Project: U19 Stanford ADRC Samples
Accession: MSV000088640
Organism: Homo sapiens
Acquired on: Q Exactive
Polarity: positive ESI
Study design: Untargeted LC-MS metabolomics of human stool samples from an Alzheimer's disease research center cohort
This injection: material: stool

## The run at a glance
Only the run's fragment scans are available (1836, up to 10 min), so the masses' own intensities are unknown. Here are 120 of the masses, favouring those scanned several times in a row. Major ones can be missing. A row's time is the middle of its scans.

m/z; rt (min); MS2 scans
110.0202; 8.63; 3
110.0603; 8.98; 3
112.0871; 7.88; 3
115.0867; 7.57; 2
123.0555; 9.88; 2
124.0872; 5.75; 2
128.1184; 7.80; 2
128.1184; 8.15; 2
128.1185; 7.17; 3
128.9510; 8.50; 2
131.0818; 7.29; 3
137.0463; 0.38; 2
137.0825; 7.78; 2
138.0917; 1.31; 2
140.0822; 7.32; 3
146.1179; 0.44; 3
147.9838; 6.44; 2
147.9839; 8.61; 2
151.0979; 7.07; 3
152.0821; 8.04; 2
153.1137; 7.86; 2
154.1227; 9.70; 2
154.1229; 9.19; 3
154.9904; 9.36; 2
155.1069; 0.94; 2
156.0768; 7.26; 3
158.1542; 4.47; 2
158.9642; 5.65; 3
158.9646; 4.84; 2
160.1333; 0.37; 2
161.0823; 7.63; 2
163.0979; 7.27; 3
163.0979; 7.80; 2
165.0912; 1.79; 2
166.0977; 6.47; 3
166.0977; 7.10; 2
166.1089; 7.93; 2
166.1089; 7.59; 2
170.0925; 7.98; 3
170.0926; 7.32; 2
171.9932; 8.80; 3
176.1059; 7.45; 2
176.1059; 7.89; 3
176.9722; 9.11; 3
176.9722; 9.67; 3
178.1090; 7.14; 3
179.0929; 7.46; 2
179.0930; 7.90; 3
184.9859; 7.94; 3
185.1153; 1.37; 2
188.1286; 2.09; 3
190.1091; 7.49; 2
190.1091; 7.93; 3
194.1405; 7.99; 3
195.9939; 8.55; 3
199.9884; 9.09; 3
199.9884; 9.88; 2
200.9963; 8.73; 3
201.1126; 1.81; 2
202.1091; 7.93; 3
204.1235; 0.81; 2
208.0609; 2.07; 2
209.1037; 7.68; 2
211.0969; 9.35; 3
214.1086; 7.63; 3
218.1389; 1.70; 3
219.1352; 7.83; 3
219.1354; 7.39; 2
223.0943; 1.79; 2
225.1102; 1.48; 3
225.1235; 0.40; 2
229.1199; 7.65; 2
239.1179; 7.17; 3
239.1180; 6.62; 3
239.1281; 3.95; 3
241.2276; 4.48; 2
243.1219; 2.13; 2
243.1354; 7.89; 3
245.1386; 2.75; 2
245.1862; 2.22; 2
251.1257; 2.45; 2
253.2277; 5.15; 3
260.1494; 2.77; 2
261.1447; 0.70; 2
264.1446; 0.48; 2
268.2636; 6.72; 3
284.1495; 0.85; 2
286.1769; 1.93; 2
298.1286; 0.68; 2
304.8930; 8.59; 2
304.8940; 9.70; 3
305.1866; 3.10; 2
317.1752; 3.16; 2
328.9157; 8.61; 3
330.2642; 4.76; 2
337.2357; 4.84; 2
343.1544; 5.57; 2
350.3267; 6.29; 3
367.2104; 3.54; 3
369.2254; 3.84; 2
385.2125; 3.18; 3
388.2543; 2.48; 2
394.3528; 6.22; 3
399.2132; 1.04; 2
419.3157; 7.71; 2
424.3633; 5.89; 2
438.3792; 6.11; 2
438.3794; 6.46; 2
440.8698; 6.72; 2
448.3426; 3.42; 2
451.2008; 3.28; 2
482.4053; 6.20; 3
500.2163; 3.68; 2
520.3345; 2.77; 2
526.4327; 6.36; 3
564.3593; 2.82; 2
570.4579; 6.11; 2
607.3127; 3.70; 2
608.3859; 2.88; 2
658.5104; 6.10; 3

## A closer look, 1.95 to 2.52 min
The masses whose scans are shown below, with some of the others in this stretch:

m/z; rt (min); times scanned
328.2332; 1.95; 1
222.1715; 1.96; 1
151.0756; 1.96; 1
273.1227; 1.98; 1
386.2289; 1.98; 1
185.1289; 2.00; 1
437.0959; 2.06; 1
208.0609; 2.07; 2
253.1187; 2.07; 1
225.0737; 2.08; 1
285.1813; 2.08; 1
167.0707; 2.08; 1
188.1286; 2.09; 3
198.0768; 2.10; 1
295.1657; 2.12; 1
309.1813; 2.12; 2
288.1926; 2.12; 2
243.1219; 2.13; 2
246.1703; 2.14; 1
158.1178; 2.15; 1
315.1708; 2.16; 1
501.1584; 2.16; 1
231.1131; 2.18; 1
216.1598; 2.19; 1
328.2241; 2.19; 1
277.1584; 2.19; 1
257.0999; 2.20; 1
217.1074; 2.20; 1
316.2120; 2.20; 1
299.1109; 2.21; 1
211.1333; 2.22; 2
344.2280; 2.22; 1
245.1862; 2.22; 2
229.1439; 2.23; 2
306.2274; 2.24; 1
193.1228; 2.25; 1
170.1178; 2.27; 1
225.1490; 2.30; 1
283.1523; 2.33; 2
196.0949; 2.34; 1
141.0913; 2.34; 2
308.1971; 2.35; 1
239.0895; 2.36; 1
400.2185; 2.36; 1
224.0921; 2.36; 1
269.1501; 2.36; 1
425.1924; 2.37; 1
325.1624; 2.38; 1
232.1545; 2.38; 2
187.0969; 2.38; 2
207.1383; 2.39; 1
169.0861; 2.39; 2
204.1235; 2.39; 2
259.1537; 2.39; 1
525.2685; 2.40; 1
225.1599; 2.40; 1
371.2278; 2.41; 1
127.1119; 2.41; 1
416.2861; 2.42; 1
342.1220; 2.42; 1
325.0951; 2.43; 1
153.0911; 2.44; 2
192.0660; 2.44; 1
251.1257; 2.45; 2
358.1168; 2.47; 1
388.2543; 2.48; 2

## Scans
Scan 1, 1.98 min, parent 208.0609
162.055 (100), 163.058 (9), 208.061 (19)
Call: The ion is C10H10NO4+. Estimated probability 0.99.
Peaks: 208.061 precursor; 162.055 C9H8NO2+ loss of CH2O2

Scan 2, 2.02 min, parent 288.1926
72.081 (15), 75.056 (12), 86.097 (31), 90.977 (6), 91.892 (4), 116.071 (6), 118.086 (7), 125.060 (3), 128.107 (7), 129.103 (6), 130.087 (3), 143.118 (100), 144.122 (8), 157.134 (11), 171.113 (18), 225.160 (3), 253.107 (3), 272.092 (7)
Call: C13H26N3O4+; most likely C13H25N3O4 as [M+H]+. No structure assigned. Estimated probability 0.94.
Peaks: 171.113 C8H15N2O2+; 157.134 C8H17N2O+; 143.118 C7H15N2O+; 129.103 C6H13N2O+; 128.107 C7H14NO+; 118.086 C5H12NO2+; 116.071 C5H10NO2+; 86.097 C5H12N+; 75.056 C2H7N2O+; 72.081 C4H10N+
Possible structures for C13H25N3O4 [M+H]+ (probability): Gly-Ile-Val, CCC(C)C(NC(=O)CN)C(=O)NC(C(=O)O)C(C)C 0.23; Gly-Leu-Val, CC(C)CC(NC(=O)CN)C(=O)NC(C(=O)O)C(C)C 0.07; other 0.70

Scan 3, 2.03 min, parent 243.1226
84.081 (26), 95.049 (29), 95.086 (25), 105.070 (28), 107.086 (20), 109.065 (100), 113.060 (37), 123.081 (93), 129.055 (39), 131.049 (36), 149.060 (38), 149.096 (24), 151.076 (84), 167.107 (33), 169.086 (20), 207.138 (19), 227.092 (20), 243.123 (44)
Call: Level 4: C12H18O5 | [M+H]+.
Peaks: 243.123 precursor; 227.092 C11H15O5+ loss of CH4; 169.086 C9H13O3+ loss of C3H6O2; 167.107 C10H15O2+ loss of C2H4O3; 151.076 C9H11O2+ loss of C3H8O3; 149.096 C10H13O+ loss of C2H6O4; 149.060 C9H9O2+; 131.049 C9H7O+; 129.055 C6H9O3+; 123.081 C8H11O+; 113.060 C6H9O2+; 109.065 C7H9O+; 107.086 C8H11+; 105.070 C8H9+; 95.086 C7H11+; 95.049 C6H7O+

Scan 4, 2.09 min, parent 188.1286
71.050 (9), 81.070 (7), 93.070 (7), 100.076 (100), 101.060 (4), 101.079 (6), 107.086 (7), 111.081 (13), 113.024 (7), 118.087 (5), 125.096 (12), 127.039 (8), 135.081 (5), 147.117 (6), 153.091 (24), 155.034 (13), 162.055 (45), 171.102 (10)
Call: The ion is C9H18NO3+. Estimated probability 1.00.
Peaks: 171.102 C9H15O3+ loss of NH3; 153.091 C9H13O2+ loss of H2O + NH3; 135.081 C9H11O+ loss of 2 H2O + NH3; 125.096 C8H13O+ loss of CH5NO2; 118.087 C5H12NO2+ loss of C4H6O; 111.081 C7H11O+ loss of C2H7NO2; 107.086 C8H11+; 101.060 C5H9O2+ loss of C4H9NO; 100.076 C5H10NO+ loss of C4H8O2; 93.070 C7H9+; 81.070 C6H9+; 71.050 C4H7O+

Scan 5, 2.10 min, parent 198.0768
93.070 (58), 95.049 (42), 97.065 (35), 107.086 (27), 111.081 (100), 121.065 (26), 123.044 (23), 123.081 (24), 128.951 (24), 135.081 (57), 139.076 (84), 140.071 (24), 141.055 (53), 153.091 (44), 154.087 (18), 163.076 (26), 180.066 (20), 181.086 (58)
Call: Best ion formula, uncertain: C9H12NO4+. Estimated probability 0.86.
Peaks: 180.066 C9H10NO3+ loss of H2O; 154.087 C8H12NO2+ loss of CO2; 141.055 C7H9O3+ loss of C2H3NO; 140.071 C7H10NO2+ loss of C2H2O2; 139.076 C8H11O2+ loss of CHNO2; 123.081 C8H11O+ loss of CHNO3; 123.044 C7H7O2+ loss of C2H5NO2; 121.065 C8H9O+ loss of CH3NO3; 111.081 C7H11O+ loss of C2HNO3; 107.086 C8H11+ loss of CHNO4; 97.065 C6H9O+; 95.049 C6H7O+; 93.070 C7H9+

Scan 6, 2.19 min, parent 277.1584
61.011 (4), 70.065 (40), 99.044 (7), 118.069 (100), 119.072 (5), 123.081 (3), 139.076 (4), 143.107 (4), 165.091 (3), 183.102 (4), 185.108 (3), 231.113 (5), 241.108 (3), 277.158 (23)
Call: C12H25N2O3S+; most likely C12H24N2O3S as [M+H]+. No structure assigned. Estimated probability 0.95.
Peaks: 277.158 precursor; 139.076 C8H11O2+; 118.069 C5H12NS+; 99.044 C5H7O2+; 70.065 C4H8N+

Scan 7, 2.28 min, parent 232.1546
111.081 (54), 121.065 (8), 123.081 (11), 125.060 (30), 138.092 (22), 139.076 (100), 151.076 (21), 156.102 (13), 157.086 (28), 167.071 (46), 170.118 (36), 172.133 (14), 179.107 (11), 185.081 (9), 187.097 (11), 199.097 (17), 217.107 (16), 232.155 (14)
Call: The ion is C11H22NO4+. Estimated probability 1.00.
Peaks: 232.155 precursor; 187.097 C9H15O4+ loss of C2H7N; 179.107 C11H15O2+ loss of 2 H2O + NH3; 172.133 C9H18NO2+ loss of C2H4O2; 170.118 C9H16NO2+ loss of C2H6O2; 157.086 C8H13O3+ loss of C3H9NO; 156.102 C8H14NO2+ loss of C3H8O2; 151.076 C9H11O2+; 139.076 C8H11O2+; 125.060 C7H9O2+; 123.081 C8H11O+; 121.065 C8H9O+; 111.081 C7H11O+

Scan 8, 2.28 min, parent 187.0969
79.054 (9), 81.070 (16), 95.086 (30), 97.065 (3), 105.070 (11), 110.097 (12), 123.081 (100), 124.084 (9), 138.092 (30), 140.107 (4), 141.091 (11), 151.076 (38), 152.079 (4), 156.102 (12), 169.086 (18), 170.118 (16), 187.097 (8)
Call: C9H15O4+; most likely C9H14O4 as [M+H]+. No structure assigned. Estimated probability 0.93.
Peaks: 187.097 precursor; 169.086 C9H13O3+ loss of H2O; 151.076 C9H11O2+ loss of 2 H2O; 141.091 C8H13O2+ loss of CH2O2; 123.081 C8H11O+ loss of CH2O2 + H2O; 105.070 C8H9+; 95.086 C7H11+ loss of C2H4O4; 81.070 C6H9+; 79.054 C6H7+

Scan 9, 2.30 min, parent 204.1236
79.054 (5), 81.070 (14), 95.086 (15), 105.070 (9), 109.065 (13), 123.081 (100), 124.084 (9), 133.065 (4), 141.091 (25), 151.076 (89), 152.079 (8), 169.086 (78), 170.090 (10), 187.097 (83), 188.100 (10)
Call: Elutes with scan 8, and together they fit one molecule, C9H14O4, as [M+H]+ there and [M+NH4]+ here. So this ion is probably C9H18NO4+.
Peaks: 187.097 C9H15O4+ loss of NH3; 169.086 C9H13O3+ loss of H2O + NH3; 151.076 C9H11O2+ loss of 2 H2O + NH3; 141.091 C8H13O2+ loss of CH5NO2; 123.081 C8H11O+; 109.065 C7H9O+; 105.070 C8H9+; 95.086 C7H11+; 81.070 C6H9+; 79.054 C6H7+

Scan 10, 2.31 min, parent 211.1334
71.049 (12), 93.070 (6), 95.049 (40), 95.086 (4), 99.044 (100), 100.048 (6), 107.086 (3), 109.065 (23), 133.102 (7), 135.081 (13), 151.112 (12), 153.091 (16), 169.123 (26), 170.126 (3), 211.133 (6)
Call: The ion is C12H19O3+. Estimated probability 1.00.
Peaks: 211.133 precursor; 169.123 C10H17O2+ loss of C2H2O; 153.091 C9H13O2+ loss of C3H6O; 151.112 C10H15O+ loss of C2H4O2; 135.081 C9H11O+ loss of C3H8O2; 133.102 C10H13+ loss of C2H6O3; 109.065 C7H9O+; 99.044 C5H7O2+; 95.049 C6H7O+; 93.070 C7H9+; 71.049 C4H7O+

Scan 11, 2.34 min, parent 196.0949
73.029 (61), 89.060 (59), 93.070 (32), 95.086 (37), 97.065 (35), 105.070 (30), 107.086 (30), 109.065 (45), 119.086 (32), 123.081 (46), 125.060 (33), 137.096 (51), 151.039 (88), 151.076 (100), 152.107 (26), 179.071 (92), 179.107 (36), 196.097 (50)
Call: C10H14NO3+; most likely C10H13NO3 as [M+H]+. No structure assigned. Estimated probability 0.73.
Peaks: 196.097 precursor; 179.071 C10H11O3+ loss of NH3; 152.107 C9H14NO+ loss of CO2; 151.076 C9H11O2+ loss of CH3NO; 151.039 C8H7O3+ loss of C2H7N; 137.096 C9H13O+ loss of CHNO2; 125.060 C7H9O2+ loss of C3H5NO; 123.081 C8H11O+ loss of C2H3NO2; 119.086 C9H11+ loss of CH3NO3; 109.065 C7H9O+ loss of C3H5NO2; 107.086 C8H11+ loss of C2H3NO3; 105.070 C8H9+ loss of C2H5NO3; 97.065 C6H9O+ loss of C4H5NO2; 95.086 C7H11+; 93.070 C7H9+; 89.060 C4H9O2+; 73.029 C3H5O2+

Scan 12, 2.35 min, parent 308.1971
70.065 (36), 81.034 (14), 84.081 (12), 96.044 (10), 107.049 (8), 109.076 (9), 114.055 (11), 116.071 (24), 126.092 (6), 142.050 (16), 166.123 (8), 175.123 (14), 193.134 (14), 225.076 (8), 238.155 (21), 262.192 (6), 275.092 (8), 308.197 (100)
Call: The ion is C16H26N3O3+. Estimated probability 0.99.
Peaks: 308.197 precursor; 262.192 C15H24N3O+ loss of CH2O2; 238.155 C12H20N3O2+ loss of C4H6O; 193.134 C11H17N2O+; 175.123 C11H15N2+; 166.123 C10H16NO+; 142.050 C6H8NO3+; 126.092 C7H12NO+; 116.071 C5H10NO2+; 114.055 C5H8NO2+; 109.076 C6H9N2+; 107.049 C7H7O+; 96.044 C5H6NO+; 84.081 C5H10N+; 81.034 C5H5O+; 70.065 C4H8N+

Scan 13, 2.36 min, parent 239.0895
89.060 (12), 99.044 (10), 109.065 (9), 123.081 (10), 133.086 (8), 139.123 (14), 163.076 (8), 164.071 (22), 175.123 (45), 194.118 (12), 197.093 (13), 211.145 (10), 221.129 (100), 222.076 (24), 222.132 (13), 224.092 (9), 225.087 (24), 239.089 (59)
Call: Best ion formula, uncertain: C10H16NaO5+. Another ion of the same compound would help confirm this. Some main peaks are unassigned, so the spectrum may be mixed.

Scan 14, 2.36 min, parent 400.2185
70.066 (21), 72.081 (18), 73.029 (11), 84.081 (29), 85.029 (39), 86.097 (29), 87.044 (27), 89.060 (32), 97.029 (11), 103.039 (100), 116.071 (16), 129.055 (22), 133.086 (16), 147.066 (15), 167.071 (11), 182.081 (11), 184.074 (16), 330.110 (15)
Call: Best ion formula, uncertain: C16H34NO10+. Estimated probability 0.58.
Peaks: 182.081 C9H12NO3+; 167.071 C9H11O3+; 147.066 C6H11O4+; 133.086 C6H13O3+; 129.055 C6H9O3+; 103.039 C4H7O3+; 97.029 C5H5O2+; 89.060 C4H9O2+; 87.044 C4H7O2+; 85.029 C4H5O2+; 73.029 C3H5O2+

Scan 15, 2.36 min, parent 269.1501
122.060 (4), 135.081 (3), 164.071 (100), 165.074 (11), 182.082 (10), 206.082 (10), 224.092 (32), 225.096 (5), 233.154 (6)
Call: C13H21N2O4+; most likely C13H17NO4 as [M+NH4]+. No structure assigned. Estimated probability 0.85.
Peaks: 224.092 C11H14NO4+ loss of C2H7N; 206.082 C11H12NO3+; 182.082 C9H12NO3+ loss of C4H9NO; 164.071 C9H10NO2+

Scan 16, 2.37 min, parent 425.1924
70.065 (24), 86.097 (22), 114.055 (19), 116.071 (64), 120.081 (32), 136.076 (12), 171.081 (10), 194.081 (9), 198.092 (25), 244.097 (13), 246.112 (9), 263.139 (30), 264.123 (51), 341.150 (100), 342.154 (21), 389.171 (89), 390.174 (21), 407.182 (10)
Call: C20H29N2O8+; most likely C20H28N2O8 as [M+H]+. No structure assigned. Estimated probability 0.93.
Peaks: 407.182 C20H27N2O7+ loss of H2O; 389.171 C20H25N2O6+ loss of 2 H2O; 341.150 C19H21N2O4+; 264.123 C14H18NO4+; 263.139 C14H19N2O3+; 246.112 C14H16NO3+; 244.097 C14H14NO3+; 198.092 C13H12NO+; 194.081 C10H12NO3+; 171.081 C12H11O+; 136.076 C8H10NO+; 120.081 C8H10N+; 116.071 C5H10NO2+; 114.055 C5H8NO2+; 86.097 C5H12N+; 70.065 C4H8N+
Possible structures for C20H28N2O8 [M+H]+ (probability): O=C(CNC(Cc1ccccc1)C(=O)N1CCCC1C(=O)O)C(O)C(O)C(O)CO (in silico) 0.13; O=C(O)C1CCCN1C(=O)C(Cc1ccccc1)NCC1(O)OC(CO)C(O)C1O (in silico) 0.04; other 0.83

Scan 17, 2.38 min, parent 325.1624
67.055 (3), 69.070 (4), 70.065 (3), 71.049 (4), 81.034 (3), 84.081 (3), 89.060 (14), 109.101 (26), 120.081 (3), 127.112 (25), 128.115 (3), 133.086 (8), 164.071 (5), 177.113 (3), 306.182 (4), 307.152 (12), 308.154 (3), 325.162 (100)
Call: Best ion formula, uncertain: C13H21N6O4+. This scan alone may not settle the call. Estimated probability 0.80.
Peaks: 325.162 precursor; 307.152 C13H19N6O3+ loss of H2O; 164.071 C9H10NO2+; 133.086 C6H13O3+; 127.112 C8H15O+; 120.081 C8H10N+; 109.101 C8H13+; 89.060 C4H9O2+; 84.081 C5H10N+; 81.034 C5H5O+; 71.049 C4H7O+; 70.065 C4H8N+; 69.070 C5H9+; 67.055 C5H7+

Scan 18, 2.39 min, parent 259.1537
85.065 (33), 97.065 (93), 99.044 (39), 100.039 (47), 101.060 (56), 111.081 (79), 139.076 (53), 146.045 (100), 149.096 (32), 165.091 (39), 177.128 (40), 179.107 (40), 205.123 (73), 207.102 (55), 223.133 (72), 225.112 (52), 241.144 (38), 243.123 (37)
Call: The ion is C13H23O5+. Estimated probability 0.99.
Peaks: 243.123 C12H19O5+ loss of CH4; 241.144 C13H21O4+ loss of H2O; 225.112 C12H17O4+; 223.133 C13H19O3+ loss of 2 H2O; 207.102 C12H15O3+; 205.123 C13H17O2+ loss of 3 H2O; 179.107 C11H15O2+; 177.128 C12H17O+; 165.091 C10H13O2+; 149.096 C10H13O+; 139.076 C8H11O2+; 111.081 C7H11O+; 101.060 C5H9O2+; 99.044 C5H7O2+; 97.065 C6H9O+; 85.065 C5H9O+

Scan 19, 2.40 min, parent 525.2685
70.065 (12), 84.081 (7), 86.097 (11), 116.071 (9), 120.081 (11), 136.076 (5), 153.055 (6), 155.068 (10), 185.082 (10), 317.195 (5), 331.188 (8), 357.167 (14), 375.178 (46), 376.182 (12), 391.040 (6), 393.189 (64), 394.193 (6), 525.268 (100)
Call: Fragments with one fitting formula: 153.055 C8H9O3+, 136.076 C8H10NO+, 120.081 C8H10N+, 116.071 C5H10NO2+, 86.097 C5H12N+, 84.081 C5H10N+, 70.065 C4H8N+.

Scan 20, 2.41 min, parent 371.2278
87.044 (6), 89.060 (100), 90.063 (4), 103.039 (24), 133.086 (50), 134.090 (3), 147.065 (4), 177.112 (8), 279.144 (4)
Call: Likely Octaethylene glycol, OCCOCCOCCOCCOCCOCCOCCOCCO (C16H34O9, [M+H]+). Estimated probability 0.89. Likely class: Organooxygen compounds.
Peaks: 177.112 C8H17O4+; 133.086 C6H13O3+; 103.039 C4H7O3+; 89.060 C4H9O2+; 87.044 C4H7O2+
Possible structures for C16H34O9 [M+H]+ (probability): Octaethylene glycol, OCCOCCOCCOCCOCCOCCOCCOCCO 0.89; other 0.11

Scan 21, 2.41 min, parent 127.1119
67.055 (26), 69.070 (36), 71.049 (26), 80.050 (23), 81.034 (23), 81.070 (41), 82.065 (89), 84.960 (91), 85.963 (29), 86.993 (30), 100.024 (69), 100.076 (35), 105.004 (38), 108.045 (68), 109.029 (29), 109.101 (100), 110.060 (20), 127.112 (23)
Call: Losses from the precursor: H2O to 109.101, C2H6O to 81.070, C4H8 to 71.049. Fragments with one fitting formula: 109.101 C8H13+, 82.065 C5H8N+, 81.070 C6H9+, 71.049 C4H7O+, 69.070 C5H9+, 67.055 C5H7+.

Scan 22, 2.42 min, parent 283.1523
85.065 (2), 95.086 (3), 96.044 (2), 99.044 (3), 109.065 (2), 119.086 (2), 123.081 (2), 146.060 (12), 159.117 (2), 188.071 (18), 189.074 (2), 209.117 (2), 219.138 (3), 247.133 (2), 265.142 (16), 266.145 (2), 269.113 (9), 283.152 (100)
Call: Best ion formula, uncertain: C13H24NaO5+. This scan alone may not settle the call.

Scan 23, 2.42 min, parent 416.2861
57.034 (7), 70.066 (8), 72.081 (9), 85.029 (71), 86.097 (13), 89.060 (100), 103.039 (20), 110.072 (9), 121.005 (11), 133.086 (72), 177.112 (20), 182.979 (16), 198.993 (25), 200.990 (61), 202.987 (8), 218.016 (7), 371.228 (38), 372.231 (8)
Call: C18H42NO9+; most likely C18H38O9 as [M+NH4]+. No structure assigned. This scan alone may not settle the call. Estimated probability 0.78.
Peaks: 371.228 C16H35O9+ loss of C2H7N; 177.112 C8H17O4+; 133.086 C6H13O3+; 103.039 C4H7O3+; 89.060 C4H9O2+; 85.029 C4H5O2+; 57.034 C3H5O+
Possible structures for C18H38O9 [M+NH4]+ (probability): 3,6,9,12,15,18,21,24-octaoxahexacosan-1-ol, CCOCCOCCOCCOCCOCCOCCOCCOCCO 0.30; other 0.70

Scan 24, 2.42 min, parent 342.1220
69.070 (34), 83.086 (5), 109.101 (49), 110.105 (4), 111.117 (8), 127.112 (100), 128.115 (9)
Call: C12H24NO8S+; most likely C12H20O8S as [M+NH4]+. No structure assigned. Another ion of the same compound would help confirm this. Estimated probability 0.75.
Peaks: 127.112 C8H15O+; 111.117 C8H15+; 109.101 C8H13+; 83.086 C6H11+; 69.070 C5H9+

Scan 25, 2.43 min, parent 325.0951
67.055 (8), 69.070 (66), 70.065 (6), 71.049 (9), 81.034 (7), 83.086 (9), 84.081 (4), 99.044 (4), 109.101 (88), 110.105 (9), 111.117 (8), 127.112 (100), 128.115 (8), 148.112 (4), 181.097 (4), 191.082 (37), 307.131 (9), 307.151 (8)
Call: Comes out with scan 24, and together they fit one molecule, C12H20O8S, as [M+NH4]+ there and [M+H]+ here. Without that clue: Ranked ion formulas (unconfirmed): C15H18ClN2O4+, score 0.29. Fragments with one fitting formula: 127.112 C8H15O+, 111.117 C8H15+, 109.101 C8H13+, 83.086 C6H11+, 81.034 C5H5O+, 71.049 C4H7O+, 70.065 C4H8N+, 69.070 C5H9+, 67.055 C5H7+.

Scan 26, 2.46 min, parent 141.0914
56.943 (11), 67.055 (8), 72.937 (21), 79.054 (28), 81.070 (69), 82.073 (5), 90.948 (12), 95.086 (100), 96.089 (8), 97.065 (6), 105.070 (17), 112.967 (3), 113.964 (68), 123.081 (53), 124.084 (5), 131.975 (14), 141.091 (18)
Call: The ion is C8H13O2+. Estimated probability 1.00.
Peaks: 141.091 precursor; 123.081 C8H11O+ loss of H2O; 105.070 C8H9+ loss of 2 H2O; 97.065 C6H9O+ loss of C2H4O; 95.086 C7H11+ loss of CH2O2; 81.070 C6H9+ loss of C2H4O2; 79.054 C6H7+ loss of C2H6O2; 67.055 C5H7+ loss of C3H6O2

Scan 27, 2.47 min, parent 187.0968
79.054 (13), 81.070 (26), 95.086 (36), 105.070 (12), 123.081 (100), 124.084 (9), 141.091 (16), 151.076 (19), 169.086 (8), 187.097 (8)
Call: The ion is C9H15O4+. Estimated probability 1.00.
Peaks: 187.097 precursor; 169.086 C9H13O3+ loss of H2O; 151.076 C9H11O2+ loss of 2 H2O; 141.091 C8H13O2+ loss of CH2O2; 123.081 C8H11O+ loss of CH2O2 + H2O; 105.070 C8H9+; 95.086 C7H11+ loss of C2H4O4; 81.070 C6H9+; 79.054 C6H7+

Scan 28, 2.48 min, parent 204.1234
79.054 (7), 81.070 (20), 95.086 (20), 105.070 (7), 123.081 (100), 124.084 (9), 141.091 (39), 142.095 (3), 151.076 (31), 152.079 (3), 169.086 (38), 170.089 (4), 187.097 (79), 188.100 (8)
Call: Comes out with scan 8, and the two masses fit one molecule, C9H14O4, as [M+H]+ there and [M+NH4]+ here. That would make the ion C9H18NO4+.
Peaks: 187.097 C9H15O4+ loss of NH3; 169.086 C9H13O3+ loss of H2O + NH3; 151.076 C9H11O2+ loss of 2 H2O + NH3; 141.091 C8H13O2+ loss of CH5NO2; 123.081 C8H11O+; 105.070 C8H9+; 95.086 C7H11+; 81.070 C6H9+; 79.054 C6H7+

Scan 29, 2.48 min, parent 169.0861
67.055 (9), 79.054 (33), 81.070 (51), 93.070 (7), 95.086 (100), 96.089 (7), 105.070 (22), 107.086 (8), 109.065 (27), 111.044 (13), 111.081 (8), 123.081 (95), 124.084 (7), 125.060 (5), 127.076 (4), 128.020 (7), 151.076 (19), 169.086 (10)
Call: This mass peaks at the same time as that of scan 8, and together they fit one molecule, C9H14O4, as [M+H]+ there and [M+H-H2O]+ here. The ion is then C9H13O3+.
Peaks: 169.086 precursor; 151.076 C9H11O2+ loss of H2O; 127.076 C7H11O2+ loss of C2H2O; 125.060 C7H9O2+ loss of C2H4O; 123.081 C8H11O+ loss of CH2O2; 111.081 C7H11O+ loss of C2H2O2; 111.044 C6H7O2+ loss of C3H6O; 109.065 C7H9O+ loss of C2H4O2; 107.086 C8H11+ loss of CH2O3; 105.070 C8H9+ loss of CH2O2 + H2O; 95.086 C7H11+ loss of C2H2O3; 93.070 C7H9+ loss of C2H4O3; 81.070 C6H9+ loss of C3H4O3; 79.054 C6H7+ loss of C3H6O3; 67.055 C5H7+

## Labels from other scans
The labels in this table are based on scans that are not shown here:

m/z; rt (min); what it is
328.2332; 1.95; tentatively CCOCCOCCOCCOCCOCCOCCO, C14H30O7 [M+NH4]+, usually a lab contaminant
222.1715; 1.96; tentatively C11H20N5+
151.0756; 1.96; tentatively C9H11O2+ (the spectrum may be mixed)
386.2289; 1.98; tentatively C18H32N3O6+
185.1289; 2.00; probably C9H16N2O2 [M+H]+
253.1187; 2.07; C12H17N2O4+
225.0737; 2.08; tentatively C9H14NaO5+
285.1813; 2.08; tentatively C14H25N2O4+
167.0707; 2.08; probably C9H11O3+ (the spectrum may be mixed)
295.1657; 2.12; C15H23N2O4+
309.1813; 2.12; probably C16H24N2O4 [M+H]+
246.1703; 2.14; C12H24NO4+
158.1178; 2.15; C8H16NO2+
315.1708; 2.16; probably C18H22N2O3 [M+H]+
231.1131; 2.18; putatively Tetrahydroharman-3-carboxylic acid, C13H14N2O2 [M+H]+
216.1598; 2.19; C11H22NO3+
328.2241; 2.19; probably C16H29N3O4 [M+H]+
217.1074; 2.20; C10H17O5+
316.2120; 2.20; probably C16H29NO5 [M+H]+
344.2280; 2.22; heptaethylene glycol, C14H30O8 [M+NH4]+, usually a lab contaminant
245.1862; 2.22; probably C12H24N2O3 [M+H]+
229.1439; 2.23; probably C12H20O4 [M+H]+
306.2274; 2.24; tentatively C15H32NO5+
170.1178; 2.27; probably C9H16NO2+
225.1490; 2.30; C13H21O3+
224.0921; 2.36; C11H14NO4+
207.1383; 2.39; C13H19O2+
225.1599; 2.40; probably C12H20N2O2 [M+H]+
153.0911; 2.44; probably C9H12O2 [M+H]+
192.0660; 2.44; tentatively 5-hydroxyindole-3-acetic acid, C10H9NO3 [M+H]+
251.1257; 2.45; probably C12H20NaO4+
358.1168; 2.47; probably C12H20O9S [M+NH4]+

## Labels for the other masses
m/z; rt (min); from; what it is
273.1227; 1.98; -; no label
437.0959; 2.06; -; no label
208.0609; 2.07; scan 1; C10H10NO4+
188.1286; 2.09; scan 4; C9H18NO3+
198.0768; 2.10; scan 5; tentatively C9H12NO4+
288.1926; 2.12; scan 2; probably C13H25N3O4 [M+H]+
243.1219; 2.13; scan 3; probably C12H18O5 [M+H]+
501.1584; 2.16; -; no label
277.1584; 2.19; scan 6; probably C12H24N2O3S [M+H]+
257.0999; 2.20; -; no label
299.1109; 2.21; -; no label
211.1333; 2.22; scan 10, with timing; probably [M+H-H2O]+ of the molecule that gives 229.1439 (C12H20O4)
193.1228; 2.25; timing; probably [M+H-2H2O]+ of the molecule that gives 229.1439 (C12H20O4)
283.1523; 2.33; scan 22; tentatively C13H24NaO5+
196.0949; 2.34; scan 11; probably C10H13NO3 [M+H]+
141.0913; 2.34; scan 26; C8H13O2+
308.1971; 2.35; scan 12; C16H26N3O3+
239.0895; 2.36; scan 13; tentatively C10H16NaO5+ (the spectrum may be mixed)
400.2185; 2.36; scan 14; tentatively C16H34NO10+
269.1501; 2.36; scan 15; probably C13H17NO4 [M+NH4]+
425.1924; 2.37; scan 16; probably C20H28N2O8 [M+H]+
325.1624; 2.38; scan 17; tentatively C13H21N6O4+
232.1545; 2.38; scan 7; C11H22NO4+
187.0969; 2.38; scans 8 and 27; probably C9H14O4 [M+H]+
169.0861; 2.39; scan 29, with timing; probably [M+H-H2O]+ of the molecule that gives 187.0969 (C9H14O4)
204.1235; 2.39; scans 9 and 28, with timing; probably [M+NH4]+ of the molecule that gives 187.0969 (C9H14O4)
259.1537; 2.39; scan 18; C13H23O5+
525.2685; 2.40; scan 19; no label
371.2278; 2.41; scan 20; likely Octaethylene glycol, C16H34O9 [M+H]+, usually a lab contaminant
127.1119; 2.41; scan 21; no label
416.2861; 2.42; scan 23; probably C18H38O9 [M+NH4]+, in a PEG-type series, so probably a contaminant
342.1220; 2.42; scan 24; probably C12H20O8S [M+NH4]+
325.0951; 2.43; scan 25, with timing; probably [M+H]+ of the molecule that gives 342.1220 (C12H20O8S)
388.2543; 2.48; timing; probably [M+NH4]+ of the molecule that gives 371.2278 (likely Octaethylene glycol), usually a lab contaminant

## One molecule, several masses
- At 2.23 min, 3 masses probably come from one molecule, C12H20O4: 229.1439 [M+H]+, 211.1333 [M+H-H2O]+ and 193.1228 [M+H-2H2O]+.
- At 2.38 min, 3 masses probably come from one molecule, C9H14O4: 187.0969 [M+H]+, 204.1235 [M+NH4]+ and 169.0861 [M+H-H2O]+.
- At 2.41 min, 2 masses probably come from one molecule, likely Octaethylene glycol (C16H34O9), usually a lab contaminant: 371.2278 [M+H]+ and 388.2543 [M+NH4]+.
- At 2.42 min, 2 masses probably come from one molecule, C12H20O8S: 342.1220 [M+NH4]+ and 325.0951 [M+H]+.